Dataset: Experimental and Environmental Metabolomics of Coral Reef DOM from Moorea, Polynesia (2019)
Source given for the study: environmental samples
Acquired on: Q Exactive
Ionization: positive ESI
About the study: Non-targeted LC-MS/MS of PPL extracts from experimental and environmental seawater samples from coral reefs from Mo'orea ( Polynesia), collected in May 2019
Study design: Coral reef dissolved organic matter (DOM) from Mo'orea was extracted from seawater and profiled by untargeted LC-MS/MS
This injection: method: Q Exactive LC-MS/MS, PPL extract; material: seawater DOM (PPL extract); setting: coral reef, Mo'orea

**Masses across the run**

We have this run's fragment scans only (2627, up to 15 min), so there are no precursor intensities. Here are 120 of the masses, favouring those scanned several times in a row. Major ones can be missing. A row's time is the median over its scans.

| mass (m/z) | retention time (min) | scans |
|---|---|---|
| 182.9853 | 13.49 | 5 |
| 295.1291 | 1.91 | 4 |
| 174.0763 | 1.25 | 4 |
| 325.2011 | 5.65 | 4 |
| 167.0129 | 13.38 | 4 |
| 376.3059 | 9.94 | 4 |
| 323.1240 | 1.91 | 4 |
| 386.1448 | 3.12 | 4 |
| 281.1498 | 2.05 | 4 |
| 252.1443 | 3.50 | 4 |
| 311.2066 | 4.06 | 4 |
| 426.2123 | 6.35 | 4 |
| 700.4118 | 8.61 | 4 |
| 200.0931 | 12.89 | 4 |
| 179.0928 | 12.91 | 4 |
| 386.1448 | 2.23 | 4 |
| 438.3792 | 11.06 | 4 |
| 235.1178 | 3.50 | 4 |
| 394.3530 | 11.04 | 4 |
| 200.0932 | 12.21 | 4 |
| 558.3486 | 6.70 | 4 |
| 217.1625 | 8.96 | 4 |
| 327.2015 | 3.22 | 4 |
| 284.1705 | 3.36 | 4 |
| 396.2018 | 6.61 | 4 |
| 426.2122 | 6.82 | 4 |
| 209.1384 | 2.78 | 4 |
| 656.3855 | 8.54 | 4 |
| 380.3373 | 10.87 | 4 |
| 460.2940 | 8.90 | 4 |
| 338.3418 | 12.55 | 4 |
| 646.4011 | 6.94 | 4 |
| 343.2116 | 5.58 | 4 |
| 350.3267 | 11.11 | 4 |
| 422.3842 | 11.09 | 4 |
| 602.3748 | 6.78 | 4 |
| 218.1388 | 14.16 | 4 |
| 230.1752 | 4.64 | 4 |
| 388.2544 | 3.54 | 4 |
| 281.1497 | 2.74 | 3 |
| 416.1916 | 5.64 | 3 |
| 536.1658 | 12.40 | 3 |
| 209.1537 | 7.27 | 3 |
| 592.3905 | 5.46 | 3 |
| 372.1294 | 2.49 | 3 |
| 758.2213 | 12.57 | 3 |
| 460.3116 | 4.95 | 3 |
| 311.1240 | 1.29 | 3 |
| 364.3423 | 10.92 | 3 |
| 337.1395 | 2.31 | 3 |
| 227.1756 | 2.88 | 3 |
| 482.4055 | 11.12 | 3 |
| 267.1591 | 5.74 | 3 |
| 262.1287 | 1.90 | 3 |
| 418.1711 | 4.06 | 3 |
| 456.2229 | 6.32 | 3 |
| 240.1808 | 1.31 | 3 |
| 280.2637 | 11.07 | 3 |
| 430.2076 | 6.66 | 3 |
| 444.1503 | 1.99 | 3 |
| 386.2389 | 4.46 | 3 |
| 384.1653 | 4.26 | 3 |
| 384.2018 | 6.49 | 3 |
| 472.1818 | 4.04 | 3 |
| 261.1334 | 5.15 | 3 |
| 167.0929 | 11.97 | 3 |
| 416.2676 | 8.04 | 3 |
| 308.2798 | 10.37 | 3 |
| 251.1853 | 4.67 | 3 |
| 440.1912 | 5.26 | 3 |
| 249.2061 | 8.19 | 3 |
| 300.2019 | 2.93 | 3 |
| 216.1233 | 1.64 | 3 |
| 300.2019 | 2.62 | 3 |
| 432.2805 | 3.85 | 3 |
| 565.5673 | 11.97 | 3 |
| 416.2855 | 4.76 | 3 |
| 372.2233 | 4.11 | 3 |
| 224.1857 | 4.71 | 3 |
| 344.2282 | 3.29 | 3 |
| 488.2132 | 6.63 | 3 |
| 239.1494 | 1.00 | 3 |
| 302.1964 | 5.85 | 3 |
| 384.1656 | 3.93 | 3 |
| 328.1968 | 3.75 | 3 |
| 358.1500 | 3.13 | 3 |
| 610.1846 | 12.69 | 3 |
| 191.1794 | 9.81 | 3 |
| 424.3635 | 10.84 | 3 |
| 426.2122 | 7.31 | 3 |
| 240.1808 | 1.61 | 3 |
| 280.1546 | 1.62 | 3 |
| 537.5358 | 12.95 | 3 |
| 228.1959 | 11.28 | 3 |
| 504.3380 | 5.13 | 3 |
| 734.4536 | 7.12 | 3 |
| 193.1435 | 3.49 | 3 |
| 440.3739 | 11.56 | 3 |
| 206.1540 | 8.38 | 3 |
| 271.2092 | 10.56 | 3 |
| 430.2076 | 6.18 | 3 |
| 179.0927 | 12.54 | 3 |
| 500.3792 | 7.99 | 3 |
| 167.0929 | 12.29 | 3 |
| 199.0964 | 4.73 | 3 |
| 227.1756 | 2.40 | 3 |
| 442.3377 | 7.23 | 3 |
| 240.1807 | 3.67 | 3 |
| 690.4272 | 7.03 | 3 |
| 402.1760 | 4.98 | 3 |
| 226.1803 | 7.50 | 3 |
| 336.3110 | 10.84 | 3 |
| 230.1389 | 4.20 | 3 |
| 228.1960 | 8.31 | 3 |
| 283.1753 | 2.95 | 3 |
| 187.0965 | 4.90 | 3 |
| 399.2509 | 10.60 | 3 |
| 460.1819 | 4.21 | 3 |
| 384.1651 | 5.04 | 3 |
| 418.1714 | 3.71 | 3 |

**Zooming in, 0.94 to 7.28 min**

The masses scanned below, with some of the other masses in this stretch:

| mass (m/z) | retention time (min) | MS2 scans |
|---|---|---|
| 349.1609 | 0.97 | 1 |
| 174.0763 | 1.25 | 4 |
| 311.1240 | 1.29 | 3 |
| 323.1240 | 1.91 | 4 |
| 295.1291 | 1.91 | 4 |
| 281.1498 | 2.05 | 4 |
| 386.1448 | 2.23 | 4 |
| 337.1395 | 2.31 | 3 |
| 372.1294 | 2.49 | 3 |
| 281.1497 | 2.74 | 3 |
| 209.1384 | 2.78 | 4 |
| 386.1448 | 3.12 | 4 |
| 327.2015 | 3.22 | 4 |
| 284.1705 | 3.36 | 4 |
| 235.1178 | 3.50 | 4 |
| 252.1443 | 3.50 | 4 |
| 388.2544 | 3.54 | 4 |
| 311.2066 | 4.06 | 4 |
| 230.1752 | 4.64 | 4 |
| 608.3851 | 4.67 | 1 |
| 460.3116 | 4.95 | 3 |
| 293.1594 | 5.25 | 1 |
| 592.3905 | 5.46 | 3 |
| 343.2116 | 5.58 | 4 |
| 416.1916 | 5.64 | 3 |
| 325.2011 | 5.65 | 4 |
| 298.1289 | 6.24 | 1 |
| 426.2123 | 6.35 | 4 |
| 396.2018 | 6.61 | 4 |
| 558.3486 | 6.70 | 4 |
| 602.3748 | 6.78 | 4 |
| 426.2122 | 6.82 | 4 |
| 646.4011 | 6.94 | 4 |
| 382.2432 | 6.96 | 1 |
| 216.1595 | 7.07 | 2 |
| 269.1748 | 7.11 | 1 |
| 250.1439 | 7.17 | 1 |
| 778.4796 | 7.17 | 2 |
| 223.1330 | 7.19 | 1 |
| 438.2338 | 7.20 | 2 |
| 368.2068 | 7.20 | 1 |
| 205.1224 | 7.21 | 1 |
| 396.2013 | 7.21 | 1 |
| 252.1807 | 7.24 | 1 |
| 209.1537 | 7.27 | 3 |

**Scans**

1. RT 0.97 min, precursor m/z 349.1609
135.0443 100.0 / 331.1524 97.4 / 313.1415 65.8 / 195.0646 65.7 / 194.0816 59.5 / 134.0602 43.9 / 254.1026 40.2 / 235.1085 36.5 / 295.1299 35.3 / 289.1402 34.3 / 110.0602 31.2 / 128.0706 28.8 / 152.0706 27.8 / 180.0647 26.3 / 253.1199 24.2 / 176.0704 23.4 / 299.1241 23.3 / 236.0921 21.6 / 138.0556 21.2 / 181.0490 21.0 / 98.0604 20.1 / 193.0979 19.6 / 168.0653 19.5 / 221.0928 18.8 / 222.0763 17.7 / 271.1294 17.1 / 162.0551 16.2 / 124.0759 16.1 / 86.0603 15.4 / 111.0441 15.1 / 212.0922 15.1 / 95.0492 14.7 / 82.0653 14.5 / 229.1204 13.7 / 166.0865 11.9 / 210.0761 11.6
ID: C14H25N2O8+; most likely C14H24N2O8 as [M+H]+. No structure assigned.
Annotated peaks:
- 82.0653: C5H8N+
- 86.0603: C4H8NO+
- 95.0492: C6H7O+
- 98.0604: C5H8NO+
- 110.0602: C6H8NO+
- 111.0441: C6H7O2+
- 124.0759: C7H10NO+
- 128.0706: C6H10NO2+
- 134.0602: C8H8NO+
- 135.0443: C8H7O2+
- 138.0556: C7H8NO2+
- 152.0706: C8H10NO2+
- 162.0551: C9H8NO2+
- 166.0865: C9H12NO2+
- 168.0653: C8H10NO3+
- 176.0704: C10H10NO2+
- 181.0490: C9H9O4+
- 212.0922: C10H14NO4+
- 221.0928: C11H13N2O3+
- 222.0763: C11H12NO4+
- 235.1085: C12H15N2O3+
- 236.0921: C12H14NO4+
- 254.1026: C12H16NO5+
- 271.1294: C12H19N2O5+
- 289.1402: C12H21N2O6+
- 295.1299: C14H19N2O5+
- 299.1241: C13H19N2O6+

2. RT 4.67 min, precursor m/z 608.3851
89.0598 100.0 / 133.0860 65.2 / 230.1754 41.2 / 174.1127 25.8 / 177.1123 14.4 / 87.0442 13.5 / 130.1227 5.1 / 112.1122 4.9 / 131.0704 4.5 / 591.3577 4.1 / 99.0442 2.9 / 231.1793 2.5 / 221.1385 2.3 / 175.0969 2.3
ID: Composition C26H58NO14+; not identified further. Class: Organooxygen compounds.
Annotated peaks:
- 87.0442: C4H7O2+
- 89.0598: C4H9O2+
- 131.0704: C6H11O3+
- 133.0860: C6H13O3+
- 174.1127: C8H16NO3+
- 177.1123: C8H17O4+
- 230.1754: C12H24NO3+
- 591.3577: C26H55O14+

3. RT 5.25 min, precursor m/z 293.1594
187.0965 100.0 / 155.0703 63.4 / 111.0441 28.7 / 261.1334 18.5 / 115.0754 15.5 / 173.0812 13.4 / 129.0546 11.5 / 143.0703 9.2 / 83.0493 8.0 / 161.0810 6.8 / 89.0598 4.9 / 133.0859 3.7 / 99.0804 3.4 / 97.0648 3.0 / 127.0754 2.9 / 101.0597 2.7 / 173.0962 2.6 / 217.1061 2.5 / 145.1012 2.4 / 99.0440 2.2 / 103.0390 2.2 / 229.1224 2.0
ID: C13H25O7+; most likely C13H24O7 as [M+H]+. No structure assigned.
Annotated peaks:
- 83.0493: C5H7O+
- 89.0598: C4H9O2+
- 111.0441: C6H7O2+
- 115.0754: C6H11O2+
- 129.0546: C6H9O3+
- 143.0703: C7H11O3+
- 155.0703: C8H11O3+
- 161.0810: C7H13O4+
- 173.0812: C8H13O4+
- 187.0965: C9H15O4+
- 261.1334: C12H21O6+

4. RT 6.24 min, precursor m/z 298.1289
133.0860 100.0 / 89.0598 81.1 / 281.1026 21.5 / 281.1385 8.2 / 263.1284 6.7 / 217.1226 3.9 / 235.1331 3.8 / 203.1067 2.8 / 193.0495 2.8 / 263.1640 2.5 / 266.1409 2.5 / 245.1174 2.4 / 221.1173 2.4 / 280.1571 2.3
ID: C14H20NO6+; most likely C14H16O6 as [M+NH4]+. No structure assigned.
Annotated peaks:
- 89.0598: C4H9O2+
- 133.0860: C6H13O3+
- 281.1026: C14H17O6+
Structure candidates for C14H16O6 [M+NH4]+, most likely first:
- O=C1OCCOCCOCCOC(=O)c2ccccc21 (in silico), p=0.13
- O=C1OCCOCCOCCOC(=O)c2cccc1c2, p=0.08
- O=C1OCCOCCOCCOC(=O)c2ccc1cc2, p=0.04
- not listed, p=0.75

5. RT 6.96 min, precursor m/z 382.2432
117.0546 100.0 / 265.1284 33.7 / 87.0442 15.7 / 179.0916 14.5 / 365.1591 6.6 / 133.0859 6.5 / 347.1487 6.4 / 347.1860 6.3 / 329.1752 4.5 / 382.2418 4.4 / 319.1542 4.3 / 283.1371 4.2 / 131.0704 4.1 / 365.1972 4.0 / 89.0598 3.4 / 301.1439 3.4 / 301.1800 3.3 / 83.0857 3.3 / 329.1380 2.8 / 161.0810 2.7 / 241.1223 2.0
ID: C17H36NO8+; most likely C17H32O8 as [M+NH4]+. No structure assigned. Class: Carboxylic acids and derivatives.
Annotated peaks:
- 87.0442: C4H7O2+
- 117.0546: C5H9O3+
- 131.0704: C6H11O3+
- 133.0859: C6H13O3+
- 179.0916: C7H15O5+
- 265.1284: C11H21O7+
- 382.2418: C17H36NO8+ precursor

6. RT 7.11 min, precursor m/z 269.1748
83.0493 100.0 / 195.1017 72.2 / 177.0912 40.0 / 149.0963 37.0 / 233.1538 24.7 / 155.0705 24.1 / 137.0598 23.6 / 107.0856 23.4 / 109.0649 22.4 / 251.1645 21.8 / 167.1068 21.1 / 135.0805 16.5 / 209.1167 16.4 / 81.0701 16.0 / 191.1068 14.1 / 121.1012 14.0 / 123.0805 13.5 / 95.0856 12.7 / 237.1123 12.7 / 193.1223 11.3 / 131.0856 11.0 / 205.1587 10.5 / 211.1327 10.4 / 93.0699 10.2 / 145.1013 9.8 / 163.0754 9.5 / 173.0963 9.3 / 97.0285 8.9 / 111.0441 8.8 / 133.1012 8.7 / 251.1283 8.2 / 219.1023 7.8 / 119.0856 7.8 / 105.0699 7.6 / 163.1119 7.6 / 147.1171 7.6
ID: Composition C15H25O4+; not identified further.
Annotated peaks:
- 81.0701: C6H9+
- 83.0493: C5H7O+
- 93.0699: C7H9+
- 95.0856: C7H11+
- 97.0285: C5H5O2+
- 105.0699: C8H9+
- 107.0856: C8H11+
- 109.0649: C7H9O+
- 111.0441: C6H7O2+
- 119.0856: C9H11+
- 121.1012: C9H13+
- 123.0805: C8H11O+
- 131.0856: C10H11+
- 133.1012: C10H13+
- 135.0805: C9H11O+
- 137.0598: C8H9O2+
- 145.1013: C11H13+
- 147.1171: C11H15+
- 149.0963: C10H13O+
- 155.0705: C8H11O3+
- 163.1119: C11H15O+
- 167.1068: C10H15O2+
- 173.0963: C12H13O+
- 191.1068: C12H15O2+
- 193.1223: C12H17O2+
- 195.1017: C11H15O3+
- 205.1587: C14H21O+
- 209.1167: C12H17O3+
- 211.1327: C12H19O3+
- 233.1538: C15H21O2+
- 251.1645: C15H23O3+

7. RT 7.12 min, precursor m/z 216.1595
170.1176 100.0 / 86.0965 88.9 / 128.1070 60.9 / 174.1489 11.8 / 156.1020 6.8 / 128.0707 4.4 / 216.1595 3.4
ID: C11H21NO3, seen as [M+H]+; assigned to Ethyl 3-(N-butylacetamido)propionate, CCCCN(CCC(=O)OCC)C(C)=O. Class: Carboxylic acids and derivatives.
Annotated peaks:
- 86.0965: C5H12N+
- 128.0707: C6H10NO2+
- 128.1070: C7H14NO+ from *CN(CCCC)C(C)=O
- 156.1020: C8H14NO2+
- 170.1176: C9H16NO2+
- 174.1489: C9H20NO2+
- 216.1595: C11H22NO3+ precursor
Structure candidates for C11H21NO3 [M+H]+, most likely first:
- Ethyl 3-(N-butylacetamido)propionate, CCCCN(CCC(=O)OCC)C(C)=O, p=0.96
- not listed, p=0.04

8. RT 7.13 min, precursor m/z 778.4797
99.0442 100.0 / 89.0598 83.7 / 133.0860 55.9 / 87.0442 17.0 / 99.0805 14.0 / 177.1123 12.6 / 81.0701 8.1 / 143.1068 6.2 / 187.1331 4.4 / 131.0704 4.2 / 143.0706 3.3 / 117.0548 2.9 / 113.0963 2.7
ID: C35H72NO17+; most likely C35H68O17 as [M+NH4]+. No structure assigned.
Annotated peaks:
- 81.0701: C6H9+
- 87.0442: C4H7O2+
- 89.0598: C4H9O2+
- 99.0442: C5H7O2+
- 99.0805: C6H11O+
- 131.0704: C6H11O3+
- 133.0860: C6H13O3+
- 143.1068: C8H15O2+
- 177.1123: C8H17O4+
- 187.1331: C10H19O3+
Structure candidates for C35H68O17 [M+NH4]+, most likely first:
- C#CCOCCOCCOCCOCCOCCOCCOCCOCCOCCOCCOCCOCCOCCOCCOCCOCCO, p=0.16
- not listed, p=0.84

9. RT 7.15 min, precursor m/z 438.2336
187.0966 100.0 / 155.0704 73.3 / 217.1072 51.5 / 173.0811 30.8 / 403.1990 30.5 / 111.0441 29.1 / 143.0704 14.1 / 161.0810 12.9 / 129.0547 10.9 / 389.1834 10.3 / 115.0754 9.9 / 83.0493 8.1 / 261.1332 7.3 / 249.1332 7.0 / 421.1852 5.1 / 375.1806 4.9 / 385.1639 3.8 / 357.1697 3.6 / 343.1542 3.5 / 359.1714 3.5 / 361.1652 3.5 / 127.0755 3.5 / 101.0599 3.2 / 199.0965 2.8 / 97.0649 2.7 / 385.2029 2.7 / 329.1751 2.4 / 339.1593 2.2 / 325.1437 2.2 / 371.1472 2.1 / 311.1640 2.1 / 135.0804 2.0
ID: C19H36NO10+; most likely C19H32O10 as [M+NH4]+. No structure assigned. Class: Carboxylic acids and derivatives.
Annotated peaks:
- 83.0493: C5H7O+
- 111.0441: C6H7O2+
- 115.0754: C6H11O2+
- 129.0547: C6H9O3+
- 143.0704: C7H11O3+
- 155.0704: C8H11O3+
- 161.0810: C7H13O4+
- 173.0811: C8H13O4+
- 187.0966: C9H15O4+
- 217.1072: C10H17O5+
- 249.1332: C11H21O6+
- 261.1332: C12H21O6+

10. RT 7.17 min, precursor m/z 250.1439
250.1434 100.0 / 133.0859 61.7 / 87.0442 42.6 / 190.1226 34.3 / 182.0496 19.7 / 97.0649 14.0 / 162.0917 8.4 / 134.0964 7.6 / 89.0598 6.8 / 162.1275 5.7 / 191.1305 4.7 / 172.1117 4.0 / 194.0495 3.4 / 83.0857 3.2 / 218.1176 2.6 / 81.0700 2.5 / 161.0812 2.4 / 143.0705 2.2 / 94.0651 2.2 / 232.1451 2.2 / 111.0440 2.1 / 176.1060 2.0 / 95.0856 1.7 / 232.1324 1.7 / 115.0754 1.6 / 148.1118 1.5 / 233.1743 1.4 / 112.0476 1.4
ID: Composition C14H20NO3+; not identified further.
Annotated peaks:
- 81.0700: C6H9+
- 83.0857: C6H11+
- 87.0442: C4H7O2+
- 97.0649: C6H9O+
- 134.0964: C9H12N+
- 162.0917: C10H12NO+
- 162.1275: C11H16N+
- 172.1117: C12H14N+
- 190.1226: C12H16NO+
- 218.1176: C13H16NO2+
- 250.1434: C14H20NO3+ precursor

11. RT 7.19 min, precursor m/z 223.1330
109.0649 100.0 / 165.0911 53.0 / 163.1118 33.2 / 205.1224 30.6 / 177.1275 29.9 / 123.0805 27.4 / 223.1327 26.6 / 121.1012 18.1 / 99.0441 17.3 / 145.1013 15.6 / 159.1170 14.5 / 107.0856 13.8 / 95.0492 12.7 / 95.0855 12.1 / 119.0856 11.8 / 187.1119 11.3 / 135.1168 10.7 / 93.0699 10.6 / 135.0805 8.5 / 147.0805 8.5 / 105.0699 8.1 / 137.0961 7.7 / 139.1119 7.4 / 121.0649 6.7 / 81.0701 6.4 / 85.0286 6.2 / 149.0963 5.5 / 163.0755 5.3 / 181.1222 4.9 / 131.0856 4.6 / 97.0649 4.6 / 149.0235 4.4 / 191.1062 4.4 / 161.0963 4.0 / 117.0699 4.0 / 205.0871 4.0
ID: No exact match. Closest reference: Dihydroartemisinin, CC1CCC2C(C)C(O)OC3OC4(C)CCC1C32OO4 ([M+H-2H2O]+ 249.1485), shifted by -26.0157 (-C2H2). Ion formula C13H19O3+. The formula is firmer than the structure.
Annotated peaks:
- 81.0701: C6H9+
- 93.0699: C7H9+
- 95.0492: C6H7O+
- 95.0855: C7H11+
- 97.0649: C6H9O+
- 99.0441: C5H7O2+
- 105.0699: C8H9+
- 107.0856: C8H11+
- 109.0649: C7H9O+
- 117.0699: C9H9+
- 119.0856: C9H11+
- 121.0649: C8H9O+
- 121.1012: C9H13+
- 123.0805: C8H11O+
- 131.0856: C10H11+
- 135.0805: C9H11O+
- 135.1168: C10H15+
- 137.0961: C9H13O+
- 145.1013: C11H13+
- 147.0805: C10H11O+
- 149.0963: C10H13O+
- 159.1170: C12H15+
- 161.0963: C11H13O+
- 163.1118: C11H15O+
- 165.0911: C10H13O2+
- 177.1275: C12H17O+
- 187.1119: C13H15O+
- 191.1062: C12H15O2+
- 205.1224: C13H17O2+
- 223.1327: C13H19O3+ precursor

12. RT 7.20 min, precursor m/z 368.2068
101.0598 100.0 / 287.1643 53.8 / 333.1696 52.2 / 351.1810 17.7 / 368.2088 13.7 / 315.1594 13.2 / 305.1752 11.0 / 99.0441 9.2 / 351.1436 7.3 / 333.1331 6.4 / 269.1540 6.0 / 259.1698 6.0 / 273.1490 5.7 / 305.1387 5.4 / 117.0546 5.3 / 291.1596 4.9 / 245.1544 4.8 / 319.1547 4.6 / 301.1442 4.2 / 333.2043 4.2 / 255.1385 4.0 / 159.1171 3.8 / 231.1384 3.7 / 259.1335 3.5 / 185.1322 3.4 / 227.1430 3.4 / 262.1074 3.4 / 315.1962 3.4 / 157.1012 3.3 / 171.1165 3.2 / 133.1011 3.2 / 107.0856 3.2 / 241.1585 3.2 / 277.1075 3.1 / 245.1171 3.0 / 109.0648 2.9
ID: C19H30NO6+; most likely C19H26O6 as [M+NH4]+. No structure assigned.
Annotated peaks:
- 99.0441: C5H7O2+
- 101.0598: C5H9O2+
- 117.0546: C5H9O3+
- 245.1544: C16H21O2+
- 259.1698: C17H23O2+
- 269.1540: C18H21O2+
- 273.1490: C17H21O3+
- 287.1643: C18H23O3+
- 291.1596: C17H23O4+
- 301.1442: C18H21O4+
- 305.1387: C17H21O5+
- 305.1752: C18H25O4+
- 315.1594: C19H23O4+
- 319.1547: C18H23O5+
- 333.1696: C19H25O5+
- 351.1810: C19H27O6+
- 368.2088: C19H30NO6+ precursor

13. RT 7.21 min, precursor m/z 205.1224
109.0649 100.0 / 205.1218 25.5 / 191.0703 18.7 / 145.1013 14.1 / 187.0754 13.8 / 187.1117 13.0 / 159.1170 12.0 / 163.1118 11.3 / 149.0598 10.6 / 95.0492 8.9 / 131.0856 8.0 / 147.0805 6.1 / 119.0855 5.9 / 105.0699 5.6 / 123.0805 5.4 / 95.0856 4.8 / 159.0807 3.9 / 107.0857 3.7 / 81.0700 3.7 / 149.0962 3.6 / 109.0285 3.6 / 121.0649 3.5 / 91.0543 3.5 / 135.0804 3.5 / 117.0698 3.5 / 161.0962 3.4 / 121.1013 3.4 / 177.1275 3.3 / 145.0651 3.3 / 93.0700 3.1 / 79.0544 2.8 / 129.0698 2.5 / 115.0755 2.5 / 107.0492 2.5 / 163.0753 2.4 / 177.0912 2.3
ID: Composition C13H17O2+; not identified further.
Annotated peaks:
- 95.0492: C6H7O+
- 95.0856: C7H11+
- 105.0699: C8H9+
- 109.0649: C7H9O+
- 119.0855: C9H11+
- 123.0805: C8H11O+
- 131.0856: C10H11+
- 145.1013: C11H13+
- 147.0805: C10H11O+
- 149.0598: C9H9O2+
- 159.1170: C12H15+
- 163.1118: C11H15O+
- 187.1117: C13H15O+
- 205.1218: C13H17O2+ precursor

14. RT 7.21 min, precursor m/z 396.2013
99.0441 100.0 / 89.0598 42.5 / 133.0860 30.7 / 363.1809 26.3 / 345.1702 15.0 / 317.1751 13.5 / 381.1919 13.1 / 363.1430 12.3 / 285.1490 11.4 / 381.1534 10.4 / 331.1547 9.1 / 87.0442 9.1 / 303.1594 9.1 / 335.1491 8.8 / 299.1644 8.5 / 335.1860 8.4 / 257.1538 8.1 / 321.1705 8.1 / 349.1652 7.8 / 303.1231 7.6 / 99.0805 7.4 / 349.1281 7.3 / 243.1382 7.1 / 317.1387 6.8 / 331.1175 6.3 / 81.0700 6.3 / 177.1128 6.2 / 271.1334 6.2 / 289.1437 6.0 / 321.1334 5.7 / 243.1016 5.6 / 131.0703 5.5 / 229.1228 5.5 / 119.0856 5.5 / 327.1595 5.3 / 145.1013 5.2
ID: C20H30NO7+; most likely C20H26O7 as [M+NH4]+. No structure assigned.
Annotated peaks:
- 81.0700: C6H9+
- 87.0442: C4H7O2+
- 89.0598: C4H9O2+
- 99.0441: C5H7O2+
- 99.0805: C6H11O+
- 119.0856: C9H11+
- 131.0703: C6H11O3+
- 133.0860: C6H13O3+
- 145.1013: C11H13+
- 177.1128: C8H17O4+
- 229.1228: C15H17O2+
- 243.1382: C16H19O2+
- 257.1538: C17H21O2+
- 271.1334: C17H19O3+
- 285.1490: C18H21O3+
- 289.1437: C17H21O4+
- 299.1644: C19H23O3+
- 303.1231: C17H19O5+
- 303.1594: C18H23O4+
- 317.1387: C18H21O5+
- 317.1751: C19H25O4+
- 321.1334: C17H21O6+
- 321.1705: C18H25O5+
- 331.1547: C19H23O5+
- 335.1491: C18H23O6+
- 335.1860: C19H27O5+
- 349.1652: C19H25O6+

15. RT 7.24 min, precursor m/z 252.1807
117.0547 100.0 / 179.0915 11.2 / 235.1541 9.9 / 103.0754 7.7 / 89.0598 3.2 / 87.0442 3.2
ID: Composition C11H26NO5+; not identified further. Class: Carboxylic acids and derivatives.
Annotated peaks:
- 103.0754: C5H11O2+
- 117.0547: C5H9O3+
- 179.0915: C7H15O5+
- 235.1541: C11H23O5+

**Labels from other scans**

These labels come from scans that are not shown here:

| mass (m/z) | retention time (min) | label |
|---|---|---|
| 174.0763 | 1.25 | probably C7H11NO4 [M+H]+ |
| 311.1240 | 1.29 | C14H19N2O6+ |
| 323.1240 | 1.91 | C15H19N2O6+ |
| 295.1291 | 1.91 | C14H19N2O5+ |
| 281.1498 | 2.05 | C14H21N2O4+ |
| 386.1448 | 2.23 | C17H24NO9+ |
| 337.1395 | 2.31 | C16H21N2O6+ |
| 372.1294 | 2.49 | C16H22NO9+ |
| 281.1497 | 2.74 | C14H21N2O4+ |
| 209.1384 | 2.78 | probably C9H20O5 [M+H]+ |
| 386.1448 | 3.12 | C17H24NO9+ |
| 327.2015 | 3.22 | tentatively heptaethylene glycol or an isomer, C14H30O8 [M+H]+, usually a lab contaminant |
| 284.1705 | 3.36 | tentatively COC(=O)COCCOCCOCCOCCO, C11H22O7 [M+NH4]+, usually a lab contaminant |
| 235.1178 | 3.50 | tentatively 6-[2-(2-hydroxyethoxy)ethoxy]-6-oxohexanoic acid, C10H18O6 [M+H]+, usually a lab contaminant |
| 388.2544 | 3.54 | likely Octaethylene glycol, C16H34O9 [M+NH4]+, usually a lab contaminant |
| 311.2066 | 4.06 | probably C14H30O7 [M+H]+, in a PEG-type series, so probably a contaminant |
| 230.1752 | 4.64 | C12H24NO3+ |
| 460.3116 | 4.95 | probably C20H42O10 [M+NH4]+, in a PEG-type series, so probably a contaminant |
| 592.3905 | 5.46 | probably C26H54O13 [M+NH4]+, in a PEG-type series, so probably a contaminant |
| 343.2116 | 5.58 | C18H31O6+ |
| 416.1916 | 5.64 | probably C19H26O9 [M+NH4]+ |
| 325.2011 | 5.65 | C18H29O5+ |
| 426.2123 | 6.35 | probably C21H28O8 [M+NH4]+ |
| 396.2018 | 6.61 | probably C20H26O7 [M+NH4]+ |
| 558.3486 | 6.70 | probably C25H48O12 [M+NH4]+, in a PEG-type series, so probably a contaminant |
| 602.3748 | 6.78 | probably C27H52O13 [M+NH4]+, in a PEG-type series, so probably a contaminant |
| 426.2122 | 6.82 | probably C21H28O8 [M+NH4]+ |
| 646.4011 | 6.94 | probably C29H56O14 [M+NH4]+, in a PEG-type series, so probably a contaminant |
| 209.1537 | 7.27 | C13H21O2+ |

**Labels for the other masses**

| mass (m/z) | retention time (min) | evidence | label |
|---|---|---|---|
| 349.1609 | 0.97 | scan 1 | probably C14H24N2O8 [M+H]+ |
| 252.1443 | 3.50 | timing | probably [M+NH4]+ of the molecule that gives 235.1178 (C10H18O6), usually a lab contaminant |
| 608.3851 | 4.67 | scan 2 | C26H58NO14+ |
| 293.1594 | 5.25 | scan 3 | probably C13H24O7 [M+H]+ |
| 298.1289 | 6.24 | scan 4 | probably C14H16O6 [M+NH4]+ |
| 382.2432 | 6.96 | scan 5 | probably C17H32O8 [M+NH4]+ |
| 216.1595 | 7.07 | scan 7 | Ethyl 3-(N-butylacetamido)propionate, C11H21NO3 [M+H]+ |
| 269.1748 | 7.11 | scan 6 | C15H25O4+ |
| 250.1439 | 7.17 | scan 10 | C14H20NO3+ |
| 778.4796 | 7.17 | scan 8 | probably C35H68O17 [M+NH4]+, in a PEG-type series, so probably a contaminant |
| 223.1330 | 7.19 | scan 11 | C13H19O3+ |
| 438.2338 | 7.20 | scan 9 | probably C19H32O10 [M+NH4]+ |
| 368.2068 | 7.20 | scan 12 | probably C19H26O6 [M+NH4]+ |
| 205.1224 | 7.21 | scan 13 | C13H17O2+ |
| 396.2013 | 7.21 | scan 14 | probably C20H26O7 [M+NH4]+ |
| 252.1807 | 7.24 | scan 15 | C11H26NO5+ |

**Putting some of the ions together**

- At 3.50 min, 2 masses probably come from one molecule, tentatively 6-[2-(2-hydroxyethoxy)ethoxy]-6-oxohexanoic acid (C10H18O6), usually a lab contaminant: 235.1178 [M+H]+ and 252.1443 [M+NH4]+.